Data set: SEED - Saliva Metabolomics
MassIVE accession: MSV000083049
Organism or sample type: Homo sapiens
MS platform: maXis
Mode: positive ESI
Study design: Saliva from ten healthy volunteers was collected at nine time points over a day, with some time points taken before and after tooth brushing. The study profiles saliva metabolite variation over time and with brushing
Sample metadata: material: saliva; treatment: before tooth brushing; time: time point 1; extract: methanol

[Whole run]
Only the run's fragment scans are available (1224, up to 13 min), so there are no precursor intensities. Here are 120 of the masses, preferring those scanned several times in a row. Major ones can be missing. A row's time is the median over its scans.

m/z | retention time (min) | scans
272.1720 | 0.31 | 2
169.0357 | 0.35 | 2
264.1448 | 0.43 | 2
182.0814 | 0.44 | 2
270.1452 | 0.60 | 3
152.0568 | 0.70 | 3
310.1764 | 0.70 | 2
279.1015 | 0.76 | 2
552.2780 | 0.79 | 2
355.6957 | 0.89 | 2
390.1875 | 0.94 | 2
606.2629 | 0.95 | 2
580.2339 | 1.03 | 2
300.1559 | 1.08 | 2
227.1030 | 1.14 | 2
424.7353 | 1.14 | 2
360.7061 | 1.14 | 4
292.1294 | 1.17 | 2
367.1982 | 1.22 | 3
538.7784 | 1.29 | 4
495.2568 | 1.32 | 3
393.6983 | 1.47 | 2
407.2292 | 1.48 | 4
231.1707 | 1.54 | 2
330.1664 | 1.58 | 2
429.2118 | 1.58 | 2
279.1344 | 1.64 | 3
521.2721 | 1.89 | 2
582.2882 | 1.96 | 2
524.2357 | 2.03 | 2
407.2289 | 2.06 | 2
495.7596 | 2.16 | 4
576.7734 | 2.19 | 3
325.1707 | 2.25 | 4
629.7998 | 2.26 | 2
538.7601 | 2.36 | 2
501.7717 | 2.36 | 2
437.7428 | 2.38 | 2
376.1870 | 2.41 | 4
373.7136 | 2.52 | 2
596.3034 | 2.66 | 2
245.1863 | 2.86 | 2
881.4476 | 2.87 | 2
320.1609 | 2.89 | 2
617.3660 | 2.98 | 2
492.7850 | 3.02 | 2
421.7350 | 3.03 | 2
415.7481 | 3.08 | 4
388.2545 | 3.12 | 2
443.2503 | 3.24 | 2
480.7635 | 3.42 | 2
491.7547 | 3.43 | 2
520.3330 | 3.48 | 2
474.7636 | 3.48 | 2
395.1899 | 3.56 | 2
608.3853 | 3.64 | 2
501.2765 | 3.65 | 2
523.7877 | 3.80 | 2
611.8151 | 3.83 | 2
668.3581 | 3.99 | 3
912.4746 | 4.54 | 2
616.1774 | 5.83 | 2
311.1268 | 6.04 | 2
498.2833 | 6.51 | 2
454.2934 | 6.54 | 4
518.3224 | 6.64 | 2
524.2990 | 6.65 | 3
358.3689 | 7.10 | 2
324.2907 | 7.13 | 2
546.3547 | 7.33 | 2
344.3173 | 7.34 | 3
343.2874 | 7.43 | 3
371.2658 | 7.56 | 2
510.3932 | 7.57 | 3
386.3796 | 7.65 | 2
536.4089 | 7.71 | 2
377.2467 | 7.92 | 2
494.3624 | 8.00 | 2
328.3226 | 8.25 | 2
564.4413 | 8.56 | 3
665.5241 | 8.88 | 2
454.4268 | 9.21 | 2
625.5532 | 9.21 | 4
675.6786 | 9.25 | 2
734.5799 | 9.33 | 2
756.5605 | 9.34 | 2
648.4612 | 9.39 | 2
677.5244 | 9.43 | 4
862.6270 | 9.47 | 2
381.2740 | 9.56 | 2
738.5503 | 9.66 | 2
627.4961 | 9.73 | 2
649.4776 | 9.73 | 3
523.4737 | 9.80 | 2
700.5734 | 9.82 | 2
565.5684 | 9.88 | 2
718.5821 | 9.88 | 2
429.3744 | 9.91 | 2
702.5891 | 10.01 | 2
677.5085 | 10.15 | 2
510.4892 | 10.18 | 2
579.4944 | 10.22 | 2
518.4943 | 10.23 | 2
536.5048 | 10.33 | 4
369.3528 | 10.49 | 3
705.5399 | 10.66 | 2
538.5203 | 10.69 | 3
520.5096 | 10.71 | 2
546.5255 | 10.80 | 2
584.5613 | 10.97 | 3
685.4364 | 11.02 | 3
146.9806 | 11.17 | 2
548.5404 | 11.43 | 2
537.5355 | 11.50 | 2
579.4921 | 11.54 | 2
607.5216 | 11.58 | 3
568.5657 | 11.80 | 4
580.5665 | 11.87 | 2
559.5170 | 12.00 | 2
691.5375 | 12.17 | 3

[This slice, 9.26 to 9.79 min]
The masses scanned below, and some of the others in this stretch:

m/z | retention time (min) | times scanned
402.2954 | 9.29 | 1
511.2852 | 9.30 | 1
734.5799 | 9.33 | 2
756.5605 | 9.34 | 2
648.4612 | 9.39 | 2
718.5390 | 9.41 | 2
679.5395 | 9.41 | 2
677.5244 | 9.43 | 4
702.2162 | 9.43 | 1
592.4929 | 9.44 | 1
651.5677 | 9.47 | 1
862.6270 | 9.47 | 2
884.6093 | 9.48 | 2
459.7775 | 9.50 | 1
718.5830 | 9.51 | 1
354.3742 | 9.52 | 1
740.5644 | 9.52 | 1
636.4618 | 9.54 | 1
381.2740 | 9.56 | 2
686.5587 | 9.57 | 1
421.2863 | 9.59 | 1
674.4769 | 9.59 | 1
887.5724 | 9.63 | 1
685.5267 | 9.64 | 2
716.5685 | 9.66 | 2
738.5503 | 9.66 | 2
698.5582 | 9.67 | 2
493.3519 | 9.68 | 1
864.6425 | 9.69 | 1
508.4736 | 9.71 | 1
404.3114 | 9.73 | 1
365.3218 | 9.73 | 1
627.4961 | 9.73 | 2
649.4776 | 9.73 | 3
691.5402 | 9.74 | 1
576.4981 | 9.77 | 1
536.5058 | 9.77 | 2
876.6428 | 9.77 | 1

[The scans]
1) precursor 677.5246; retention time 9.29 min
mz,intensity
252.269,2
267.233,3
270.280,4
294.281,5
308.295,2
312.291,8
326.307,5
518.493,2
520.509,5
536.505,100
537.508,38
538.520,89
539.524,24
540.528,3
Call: Tentatively the lipid PE-Cer 34:1;O3 (C36H73N2O7P, [M+H]+). (p = 0.61).
Peaks: 538.520 = C34H68NO3+ | 536.505 = C34H66NO3+ | 520.509 = C34H66NO2+ | 326.307 = C20H40NO2+ | 312.291 = C19H38NO2+ | 294.281 = C19H36NO+

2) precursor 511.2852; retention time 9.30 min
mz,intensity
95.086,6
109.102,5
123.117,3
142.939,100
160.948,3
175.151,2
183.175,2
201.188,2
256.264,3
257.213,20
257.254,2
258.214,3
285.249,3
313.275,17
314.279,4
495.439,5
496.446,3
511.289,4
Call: Fragments with one fitting formula: 109.102 C8H13+, 95.086 C7H11+.

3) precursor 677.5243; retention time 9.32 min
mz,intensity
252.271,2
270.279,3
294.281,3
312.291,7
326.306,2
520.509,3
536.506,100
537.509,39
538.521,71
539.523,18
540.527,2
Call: Tentatively the lipid PE-Cer 34:1;O3 (C36H73N2O7P, [M+H]+). (p = 0.61).
Peaks: 538.521 = C34H68NO3+ | 536.506 = C34H66NO3+ | 312.291 = C19H38NO2+

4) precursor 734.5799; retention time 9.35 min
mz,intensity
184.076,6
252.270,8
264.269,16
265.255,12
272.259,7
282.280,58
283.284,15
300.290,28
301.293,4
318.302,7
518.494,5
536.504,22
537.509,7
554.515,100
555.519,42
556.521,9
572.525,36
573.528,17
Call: C40H80NO10+; most likely C40H79NO10 as [M+H]+. No structure assigned. (p = 0.96). Likely class: Sphingolipids.
Peaks: 572.525 = C34H70NO5+ | 554.515 = C34H68NO4+ | 536.504 = C34H66NO3+ | 318.302 = C18H40NO3+ | 300.290 = C18H38NO2+ | 282.280 = C18H36NO+ | 272.259 = C16H34NO2+ | 264.269 = C18H34N+ | 252.270 = C17H34N+ | 184.076 = C12H10NO+

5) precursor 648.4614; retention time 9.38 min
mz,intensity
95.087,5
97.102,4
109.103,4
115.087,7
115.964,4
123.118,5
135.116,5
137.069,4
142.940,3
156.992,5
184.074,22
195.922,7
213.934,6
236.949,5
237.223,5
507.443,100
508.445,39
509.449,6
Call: The ion is C34H67NO8P+. (p = 1.00). Likely class: Glycerophospholipids.
Peaks: 507.443 = C32H59O4+ | 237.223 = C16H29O+ | 184.074 = C5H15NO4P+ | 123.118 = C9H15+ | 95.087 = C7H11+

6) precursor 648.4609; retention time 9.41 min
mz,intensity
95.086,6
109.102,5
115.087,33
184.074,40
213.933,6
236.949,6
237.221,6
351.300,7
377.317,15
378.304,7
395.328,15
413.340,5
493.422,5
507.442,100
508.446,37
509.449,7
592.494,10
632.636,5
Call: Best ion formula, uncertain: C34H67NO8P+. A better scan would help confirm this. (p = 0.76).
Peaks: 507.442 = C32H59O4+ | 395.328 = C21H48O4P+ | 237.221 = C16H29O+ | 184.074 = C5H15NO4P+ | 109.102 = C8H13+ | 95.086 = C7H11+

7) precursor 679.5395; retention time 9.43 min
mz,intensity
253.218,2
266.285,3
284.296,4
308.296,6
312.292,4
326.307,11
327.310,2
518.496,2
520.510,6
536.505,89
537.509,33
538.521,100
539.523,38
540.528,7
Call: Lipid PE-Cer 34:0;O3 (C36H75N2O7P, [M+H]+); chains and positions are not fixed. (p = 0.97).
Peaks: 538.521 = C34H68NO3+ | 536.505 = C34H66NO3+ | 520.510 = C34H66NO2+ | 326.307 = C20H40NO2+ | 312.292 = C19H38NO2+ | 308.296 = C20H38NO+

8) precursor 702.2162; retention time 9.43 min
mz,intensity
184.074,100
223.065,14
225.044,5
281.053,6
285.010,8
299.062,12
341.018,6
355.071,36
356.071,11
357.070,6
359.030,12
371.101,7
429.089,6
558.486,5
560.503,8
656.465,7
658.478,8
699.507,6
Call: Reads as siloxane background ion. (p = 0.95)

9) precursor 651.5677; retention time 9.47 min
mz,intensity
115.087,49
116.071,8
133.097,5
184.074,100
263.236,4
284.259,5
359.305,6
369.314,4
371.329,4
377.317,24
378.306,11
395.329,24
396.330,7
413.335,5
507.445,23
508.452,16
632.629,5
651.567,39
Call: Fragments with one fitting formula: 116.071 C5H10NO2+, 115.087 C5H11N2O+.

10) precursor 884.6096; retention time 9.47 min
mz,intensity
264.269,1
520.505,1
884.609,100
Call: The ion is C46H87NNaO13+. This ion alone may not settle the call.

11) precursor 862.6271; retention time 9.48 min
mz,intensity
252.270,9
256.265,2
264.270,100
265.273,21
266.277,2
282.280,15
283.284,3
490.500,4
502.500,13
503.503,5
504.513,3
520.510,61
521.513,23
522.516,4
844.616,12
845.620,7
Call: Hex2Cer 18:1;O2/16:0, C46H87NO13, [M+H]+ (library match). Double-bond positions are not determined. Belongs to dihexosylceramide.
Peaks: 844.616 = C46H86NO12+ (H2O lost) | 520.510 = C34H66NO2+ | 502.500 = C34H64NO+ | 490.500 = C33H64NO+ | 282.280 = C18H36NO+ | 264.270 = C18H34N+ | 256.265 = C16H34NO+ | 252.270 = C17H34N+

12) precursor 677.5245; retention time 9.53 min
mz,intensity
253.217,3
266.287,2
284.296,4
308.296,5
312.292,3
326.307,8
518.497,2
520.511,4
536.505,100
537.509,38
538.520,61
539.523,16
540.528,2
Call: Tentatively the lipid PE-Cer 34:1;O3 (C36H73N2O7P, [M+H]+). (p = 0.61).
Peaks: 538.520 = C34H68NO3+ | 536.505 = C34H66NO3+ | 326.307 = C20H40NO2+ | 308.296 = C20H38NO+

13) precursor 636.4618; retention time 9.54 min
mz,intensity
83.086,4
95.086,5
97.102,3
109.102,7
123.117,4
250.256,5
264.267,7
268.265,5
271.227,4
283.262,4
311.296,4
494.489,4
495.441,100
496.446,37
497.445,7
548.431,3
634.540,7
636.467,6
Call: Lipid: PE 28:0 (C33H66NO8P, [M+H]+).
Peaks: 636.467 = precursor | 495.441 = C31H59O4+ | 271.227 = C16H31O3+ | 268.265 = C17H34NO+ | 109.102 = C8H13+ | 95.086 = C7H11+

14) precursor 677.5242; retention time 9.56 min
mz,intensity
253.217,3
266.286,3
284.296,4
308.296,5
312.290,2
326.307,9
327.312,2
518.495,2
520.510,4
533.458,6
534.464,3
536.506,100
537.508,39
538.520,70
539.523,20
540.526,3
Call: Tentatively the lipid PE-Cer 34:1;O3 (C36H73N2O7P, [M+H]+). (p = 0.61).
Peaks: 538.520 = C34H68NO3+ | 536.506 = C34H66NO3+ | 533.458 = C34H61O4+ | 520.510 = C34H66NO2+ | 326.307 = C20H40NO2+ | 308.296 = C20H38NO+

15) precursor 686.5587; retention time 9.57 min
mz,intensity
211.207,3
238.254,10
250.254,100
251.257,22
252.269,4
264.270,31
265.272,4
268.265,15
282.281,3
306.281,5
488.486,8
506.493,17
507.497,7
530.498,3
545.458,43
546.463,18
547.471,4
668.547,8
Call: [M+H]+ of HexCer 33:1;O2, C39H75NO8 (rule-based lipid annotation). Sum composition; the individual chains are not resolved.
Peaks: 668.547 = C39H74NO7+ (H2O lost) | 506.493 = C33H64NO2+ | 488.486 = C33H62NO+ | 306.281 = C20H36NO+ | 268.265 = C17H34NO+ | 264.270 = C18H34N+ | 252.269 = C17H34N+ | 250.254 = C17H32N+ | 238.254 = C16H32N+

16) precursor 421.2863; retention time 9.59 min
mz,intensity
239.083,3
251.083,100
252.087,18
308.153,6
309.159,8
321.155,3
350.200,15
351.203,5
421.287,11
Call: C27H37N2O2+; most likely C27H36N2O2 as [M+H]+. No structure assigned. (p = 0.99). Likely class: Anthracenes.
Peaks: 421.287 = precursor | 350.200 = C22H26N2O2+• | 251.083 = C15H11N2O2+
Chance of each structure for C27H36N2O2 [M+H]+: 1-(2-ethylhexylamino)-4-(pentylamino)anthracene-9,10-dione, CCCCCNc1ccc(NCC(CC)CCCC)c2c1C(=O)c1ccccc1C2=O (0.10) | CCCCCCCCNc1ccc(NCCCCC)c2c1C(=O)c1ccccc1C2=O (in silico) (0.09) | CCCCC(CC)CNc1ccc(NCCC(C)C)c2c1C(=O)c1ccccc1C2=O (0.09) | none of these (0.72)

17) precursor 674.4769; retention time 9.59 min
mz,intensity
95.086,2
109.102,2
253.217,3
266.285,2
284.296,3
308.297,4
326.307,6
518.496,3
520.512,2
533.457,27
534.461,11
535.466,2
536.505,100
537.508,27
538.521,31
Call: C36H69NO8P+; most likely C36H68NO8P as [M+H]+. No structure assigned. (p = 0.99). Likely class: Glycerophospholipids.
Peaks: 538.521 = C34H68NO3+ | 536.505 = C34H66NO3+ | 533.457 = C34H61O4+ | 326.307 = C20H40NO2+

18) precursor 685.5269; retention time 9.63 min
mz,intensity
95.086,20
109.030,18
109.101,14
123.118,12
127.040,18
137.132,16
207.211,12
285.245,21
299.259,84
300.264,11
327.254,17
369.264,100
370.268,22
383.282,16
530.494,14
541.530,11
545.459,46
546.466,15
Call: Best ion formula, uncertain: C39H73O9+. This ion alone may not settle the call. (p = 0.63).
Peaks: 546.466 = C35H62O4+• | 383.282 = C22H39O5+ | 369.264 = C21H37O5+ | 327.254 = C19H35O4+ | 299.259 = C18H35O3+ | 207.211 = C15H27+ | 137.132 = C10H17+ | 127.040 = C6H7O3+ | 123.118 = C9H15+ | 109.101 = C8H13+ | 109.030 = C6H5O2+ | 95.086 = C7H11+

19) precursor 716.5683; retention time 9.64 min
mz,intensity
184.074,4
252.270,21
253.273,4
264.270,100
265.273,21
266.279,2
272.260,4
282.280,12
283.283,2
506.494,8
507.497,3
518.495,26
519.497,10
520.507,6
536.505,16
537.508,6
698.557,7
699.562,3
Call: C40H78NO9+; most likely C40H77NO9 as [M+H]+. No structure assigned. (p = 1.00). Likely class: Sphingolipids.
Peaks: 698.557 = C40H76NO8+ (H2O lost) | 536.505 = C34H66NO3+ | 518.495 = C34H64NO2+ | 506.494 = C33H64NO2+ | 282.280 = C18H36NO+ | 272.260 = C16H34NO2+ | 264.270 = C18H34N+ | 252.270 = C17H34N+

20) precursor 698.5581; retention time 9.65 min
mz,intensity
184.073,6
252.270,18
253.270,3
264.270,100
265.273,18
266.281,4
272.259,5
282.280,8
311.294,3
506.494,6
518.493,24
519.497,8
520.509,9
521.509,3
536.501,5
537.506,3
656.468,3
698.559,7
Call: Appears at about the same time as scan 19, and together they fit one molecule, C40H77NO9, as [M+H]+ there and [M+H-H2O]+ here. Without that clue: Fragments are those of a hexosylceramide. Mass fits HexCer 18:1;O2/16:1, C40H75NO8, as [M+H]+.
Peaks: 698.559 = precursor | 520.509 = C34H66NO2+ | 518.493 = C34H64NO2+ | 506.494 = C33H64NO2+ | 282.280 = C18H36NO+ | 272.259 = C16H34NO2+ | 264.270 = C18H34N+ | 252.270 = C17H34N+

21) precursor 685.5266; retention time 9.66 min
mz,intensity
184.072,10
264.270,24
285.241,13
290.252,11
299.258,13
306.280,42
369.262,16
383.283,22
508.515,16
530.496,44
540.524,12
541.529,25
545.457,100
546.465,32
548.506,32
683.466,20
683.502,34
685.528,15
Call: Best ion formula, uncertain: C39H73O9+. This ion alone may not settle the call.

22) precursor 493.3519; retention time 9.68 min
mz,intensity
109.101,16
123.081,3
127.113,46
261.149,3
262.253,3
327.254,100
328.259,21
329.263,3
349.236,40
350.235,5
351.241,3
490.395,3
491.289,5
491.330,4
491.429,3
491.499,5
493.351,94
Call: Best ion formula, uncertain: C27H50NaO6+.
Peaks: 493.351 = precursor | 349.236 = C19H34NaO4+ | 327.254 = C19H35O4+ | 127.113 = C8H15O+ | 109.101 = C8H13+

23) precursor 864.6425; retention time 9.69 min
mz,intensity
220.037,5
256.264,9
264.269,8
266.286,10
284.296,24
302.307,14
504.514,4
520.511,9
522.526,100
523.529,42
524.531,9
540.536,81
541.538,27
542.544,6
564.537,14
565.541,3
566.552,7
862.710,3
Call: Tentatively the lipid Hex2Cer 34:0;O2 (C46H89NO13, [M+H]+). (p = 0.62).
Peaks: 566.552 = C36H72NO3+ | 564.537 = C36H70NO3+ | 540.536 = C34H70NO3+ | 522.526 = C34H68NO2+ | 520.511 = C34H66NO2+ | 504.514 = C34H66NO+ | 302.307 = C18H40NO2+ | 284.296 = C18H38NO+ | 266.286 = C18H36N+ | 264.269 = C18H34N+ | 256.264 = C16H34NO+

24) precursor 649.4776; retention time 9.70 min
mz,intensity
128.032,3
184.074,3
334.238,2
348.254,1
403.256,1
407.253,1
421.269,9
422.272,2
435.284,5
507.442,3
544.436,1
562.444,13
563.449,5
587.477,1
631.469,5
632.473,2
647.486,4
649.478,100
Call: C35H66N2NaO7+; most likely C35H66N2O7 as [M+Na]+. No structure assigned. (p = 0.95). Likely class: Carboxylic acids and derivatives.
Peaks: 649.478 = precursor | 631.469 = C35H64N2NaO6+ (H2O lost) | 587.477 = C34H64N2NaO4+ (CH2O3 lost) | 562.444 = C32H61NNaO5+ (C3H5NO2 lost) | 435.284 = C22H40N2NaO5+ | 421.269 = C21H38N2NaO5+ | 407.253 = C20H36N2NaO5+ | 348.254 = C21H34NO3+ | 334.238 = C20H32NO3+ | 128.032 = C3H7NNaO3+
Chance of each structure for C35H66N2O7 [M+Na]+: NAGlySer 14:0/16:0, CCCCCCCCCCCCCC(=O)OC(CCCCCCCC)CCCCCCC(=O)NCC(=O)NC(CO)C(=O)O (0.15) | CC(C)CCCCCCCCCCC(=O)OC(CCCCCCCCCCC(C)C)CC(=O)NCC(=O)NC(CO)C(=O)O (in silico) (0.07) | CCCCCCCCCCCCCC(=O)OC(CCCCCCCCCCCCC)CC(=O)NCC(=O)NC(CO)C(=O)O (in silico) (0.05) | none of these (0.73)

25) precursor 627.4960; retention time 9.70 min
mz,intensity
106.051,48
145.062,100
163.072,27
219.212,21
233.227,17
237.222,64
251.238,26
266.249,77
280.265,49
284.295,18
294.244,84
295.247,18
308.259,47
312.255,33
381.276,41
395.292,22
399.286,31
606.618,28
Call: Appears at about the same time as scan 24, and together they fit one molecule, C35H66N2O7, as [M+Na]+ there and [M+H]+ here. The ion is then C35H67N2O7+.
Peaks: 399.286 = C21H39N2O5+ | 395.292 = C22H39N2O4+ | 381.276 = C21H37N2O4+ | 312.255 = C18H34NO3+ | 308.259 = C19H34NO2+ | 294.244 = C18H32NO2+ | 284.295 = C18H38NO+ | 280.265 = C18H34NO+ | 266.249 = C17H32NO+ | 251.238 = C17H31O+ | 237.222 = C16H29O+ | 233.227 = C17H29+ | 219.212 = C16H27+ | 163.072 = C5H11N2O4+ | 145.062 = C5H9N2O3+ | 106.051 = C3H8NO3+
Chance of each structure for C35H66N2O7 [M+H]+: NAGlySer 14:0/16:0, CCCCCCCCCCCCCC(=O)OC(CCCCCCCC)CCCCCCC(=O)NCC(=O)NC(CO)C(=O)O (0.10) | CC(C)CCCCCCCCCCC(=O)OC(CCCCCCCCCCC(C)C)CC(=O)NCC(=O)NC(CO)C(=O)O (in silico) (0.05) | CCCCCCCCCCCCCCC(=O)OC(CCCCCCC)CCCCCCC(=O)NCC(=O)NC(CO)C(=O)O (0.04) | CCCCCCCCCCCCCC(=O)OC(CCCCCCCCCCCCC)CC(=O)NCC(=O)NC(CO)C(=O)O (in silico) (0.04) | none of these (0.77)

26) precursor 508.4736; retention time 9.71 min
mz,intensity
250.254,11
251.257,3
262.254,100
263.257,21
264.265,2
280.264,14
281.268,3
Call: Tentatively the lipid Cer 32:2;O2 (C32H61NO3, [M+H]+). (p = 0.61).
Peaks: 280.264 = C18H34NO+ | 262.254 = C18H32N+ | 250.254 = C17H32N+

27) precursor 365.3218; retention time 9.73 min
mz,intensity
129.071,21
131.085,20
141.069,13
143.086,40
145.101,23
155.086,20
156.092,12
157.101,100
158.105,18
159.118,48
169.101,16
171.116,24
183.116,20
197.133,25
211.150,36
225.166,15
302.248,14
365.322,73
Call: Best ion formula, uncertain: C27H41+. (p = 0.60).
Peaks: 365.322 = precursor | 211.150 = C16H19+ | 197.133 = C15H17+ | 169.101 = C13H13+ | 159.118 = C12H15+ | 157.101 = C12H13+ | 155.086 = C12H11+ | 145.101 = C11H13+ | 143.086 = C11H11+ | 131.085 = C10H11+ | 129.071 = C10H9+
Chance of each structure: CC(C)C(C)C=CCC1CCC2C3=CC=C4CCCCC4(C)C3=CCC12C as [M+H]+ (0.09) | CC(C)CCC1OC1(C)C1CCC2C3CC=C4CC(O)CCC4(C)C3CCC21C as [M+H-2H2O]+ (0.03) | none of these (0.88)

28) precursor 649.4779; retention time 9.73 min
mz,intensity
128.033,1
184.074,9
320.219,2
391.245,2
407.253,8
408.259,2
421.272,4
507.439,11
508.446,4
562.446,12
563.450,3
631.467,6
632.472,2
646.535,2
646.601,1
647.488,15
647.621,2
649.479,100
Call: Precursor loses H2O to 631.467.

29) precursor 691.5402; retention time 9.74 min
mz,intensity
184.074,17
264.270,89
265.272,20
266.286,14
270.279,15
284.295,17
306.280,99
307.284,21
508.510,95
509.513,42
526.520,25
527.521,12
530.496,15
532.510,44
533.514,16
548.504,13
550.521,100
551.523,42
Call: Best ion formula, uncertain: C37H76N2O7P+. A better scan would help confirm this. (p = 0.76).
Peaks: 550.521 = C35H68NO3+ | 548.504 = C35H66NO3+ | 532.510 = C35H66NO2+ | 530.496 = C35H64NO2+ | 526.520 = C33H68NO3+ | 508.510 = C33H66NO2+ | 306.280 = C20H36NO+ | 284.295 = C18H38NO+ | 270.279 = C17H36NO+ | 266.286 = C18H36N+ | 264.270 = C18H34N+ | 184.074 = C5H15NO4P+

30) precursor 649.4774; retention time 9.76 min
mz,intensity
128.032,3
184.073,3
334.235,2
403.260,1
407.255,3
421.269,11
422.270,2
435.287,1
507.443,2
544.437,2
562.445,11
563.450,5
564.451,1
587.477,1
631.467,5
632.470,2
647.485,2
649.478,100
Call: C35H66N2NaO7+; most likely C35H66N2O7 as [M+Na]+. No structure assigned. (p = 0.96). Likely class: Carboxylic acids and derivatives.
Peaks: 649.478 = precursor | 631.467 = C35H64N2NaO6+ (H2O lost) | 587.477 = C34H64N2NaO4+ (CH2O3 lost) | 562.445 = C32H61NNaO5+ (C3H5NO2 lost) | 507.443 = C32H59O4+ | 421.269 = C21H38N2NaO5+ | 403.260 = C21H36N2NaO4+ | 334.235 = C18H33NNaO3+ | 128.032 = C3H7NNaO3+
Chance of each structure for C35H66N2O7 [M+Na]+: CCCCCCCCCCCCCCC(=O)OC(CCCCCCC)CCCCCCC(=O)NCC(=O)NC(CO)C(=O)O (0.09) | CC(C)CCCCCCCCCCCC(=O)OC(CCCCCCCCCC(C)C)CC(=O)NCC(=O)NC(CO)C(=O)O (in silico) (0.07) | NAGlySer 14:0/16:0, CCCCCCCCCCCCCC(=O)OC(CCCCCCCC)CCCCCCC(=O)NCC(=O)NC(CO)C(=O)O (0.07) | CC(C)CCCCCCCCCCC(=O)OC(CCCCCCCCCCC(C)C)CC(=O)NCC(=O)NC(CO)C(=O)O (in silico) (0.05) | none of these (0.72)

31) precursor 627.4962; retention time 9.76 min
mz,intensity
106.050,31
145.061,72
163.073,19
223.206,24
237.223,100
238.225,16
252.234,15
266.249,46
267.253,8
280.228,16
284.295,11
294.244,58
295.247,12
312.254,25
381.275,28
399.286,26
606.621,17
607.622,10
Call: Comes out with scan 24, and together they fit one molecule, C35H66N2O7, as [M+Na]+ there and [M+H]+ here. That would make the ion C35H67N2O7+.
Peaks: 399.286 = C21H39N2O5+ | 381.275 = C21H37N2O4+ | 312.254 = C18H34NO3+ | 294.244 = C18H32NO2+ | 284.295 = C18H38NO+ | 280.228 = C17H30NO2+ | 266.249 = C17H32NO+ | 252.234 = C16H30NO+ | 237.223 = C16H29O+ | 223.206 = C15H27O+ | 163.073 = C5H11N2O4+ | 145.061 = C5H9N2O3+ | 106.050 = C3H8NO3+
Chance of each structure for C35H66N2O7 [M+H]+: NAGlySer 14:0/16:0, CCCCCCCCCCCCCC(=O)OC(CCCCCCCC)CCCCCCC(=O)NCC(=O)NC(CO)C(=O)O (0.10) | CC(C)CCCCCCCCCCC(=O)OC(CCCCCCCCCCC(C)C)CC(=O)NCC(=O)NC(CO)C(=O)O (in silico) (0.05) | CCCCCCCCCCCCCCC(=O)OC(CCCCCCC)CCCCCCC(=O)NCC(=O)NC(CO)C(=O)O (0.04) | CCCCCCCCCCCCCC(=O)OC(CCCCCCCCCCCCC)CC(=O)NCC(=O)NC(CO)C(=O)O (in silico) (0.04) | none of these (0.77)

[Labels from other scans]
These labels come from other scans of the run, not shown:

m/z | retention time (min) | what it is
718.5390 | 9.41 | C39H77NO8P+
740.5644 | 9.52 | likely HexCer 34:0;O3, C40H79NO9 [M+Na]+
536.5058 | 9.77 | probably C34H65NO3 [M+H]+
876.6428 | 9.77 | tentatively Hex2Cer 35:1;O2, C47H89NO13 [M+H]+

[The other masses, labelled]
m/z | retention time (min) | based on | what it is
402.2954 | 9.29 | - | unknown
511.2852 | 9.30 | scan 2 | unknown
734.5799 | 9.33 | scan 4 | probably C40H79NO10 [M+H]+
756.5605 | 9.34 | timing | probably [M+Na]+ of the molecule that gives 734.5799 (C40H79NO10)
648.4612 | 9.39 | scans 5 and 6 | C34H67NO8P+
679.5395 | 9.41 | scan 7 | PE-Cer 34:0;O3, C36H75N2O7P [M+H]+
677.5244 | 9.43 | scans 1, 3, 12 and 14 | tentatively PE-Cer 34:1;O3, C36H73N2O7P [M+H]+
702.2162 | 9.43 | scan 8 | probably a siloxane background ion
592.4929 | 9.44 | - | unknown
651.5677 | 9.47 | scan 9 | unknown
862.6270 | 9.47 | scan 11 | putatively Hex2Cer 18:1;O2/16:0, C46H87NO13 [M+H]+
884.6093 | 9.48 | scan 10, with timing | probably [M+Na]+ of the molecule that gives 862.6270 (putatively Hex2Cer 18:1;O2/16:0)
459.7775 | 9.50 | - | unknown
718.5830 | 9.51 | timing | probably [M+H]+ of the molecule that gives 740.5644 (likely HexCer 34:0;O3)
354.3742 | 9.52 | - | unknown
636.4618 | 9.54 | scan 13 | PE 28:0, C33H66NO8P [M+H]+
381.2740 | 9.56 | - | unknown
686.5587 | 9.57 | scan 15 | HexCer 33:1;O2, C39H75NO8 [M+H]+
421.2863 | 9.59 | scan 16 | probably C27H36N2O2 [M+H]+
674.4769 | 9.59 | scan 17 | probably C36H68NO8P [M+H]+
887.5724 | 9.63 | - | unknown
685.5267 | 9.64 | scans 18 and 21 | tentatively C39H73O9+
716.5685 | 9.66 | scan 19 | probably C40H77NO9 [M+H]+
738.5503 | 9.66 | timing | probably [M+Na]+ of the molecule that gives 716.5685 (C40H77NO9)
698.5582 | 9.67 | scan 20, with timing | HexCer 18:1;O2/16:1, C40H75NO8 [M+H]+, though it may just be [M+H-H2O]+ of the molecule that gives 716.5685 (C40H77NO9)
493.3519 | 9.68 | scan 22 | tentatively C27H50NaO6+
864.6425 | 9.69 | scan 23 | tentatively Hex2Cer 34:0;O2, C46H89NO13 [M+H]+
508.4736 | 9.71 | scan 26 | tentatively Cer 32:2;O2, C32H61NO3 [M+H]+
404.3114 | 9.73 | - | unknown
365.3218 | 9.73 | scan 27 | tentatively C27H41+
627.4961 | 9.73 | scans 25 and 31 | probably C35H66N2O7 [M+H]+
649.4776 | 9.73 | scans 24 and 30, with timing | probably [M+Na]+ of the molecule that gives 627.4961 (C35H66N2O7)
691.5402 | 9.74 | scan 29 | tentatively C37H76N2O7P+
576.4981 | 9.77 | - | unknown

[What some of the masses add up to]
- At 9.33 min, 2 masses probably come from one molecule, C40H79NO10: 734.5799 [M+H]+ and 756.5605 [M+Na]+.
- At 9.47 min, 2 masses probably come from one molecule, putatively Hex2Cer 18:1;O2/16:0 (C46H87NO13): 862.6270 [M+H]+ and 884.6093 [M+Na]+.
- At 9.52 min, 2 masses probably come from one molecule, likely HexCer 34:0;O3 (C40H79NO9): 740.5644 [M+Na]+ and 718.5830 [M+H]+.
- At 9.66 min, 2 masses probably come from one molecule, C40H77NO9: 716.5685 [M+H]+ and 738.5503 [M+Na]+.
- At 9.73 min, 2 masses probably come from one molecule, C35H66N2O7: 627.4961 [M+H]+ and 649.4776 [M+Na]+.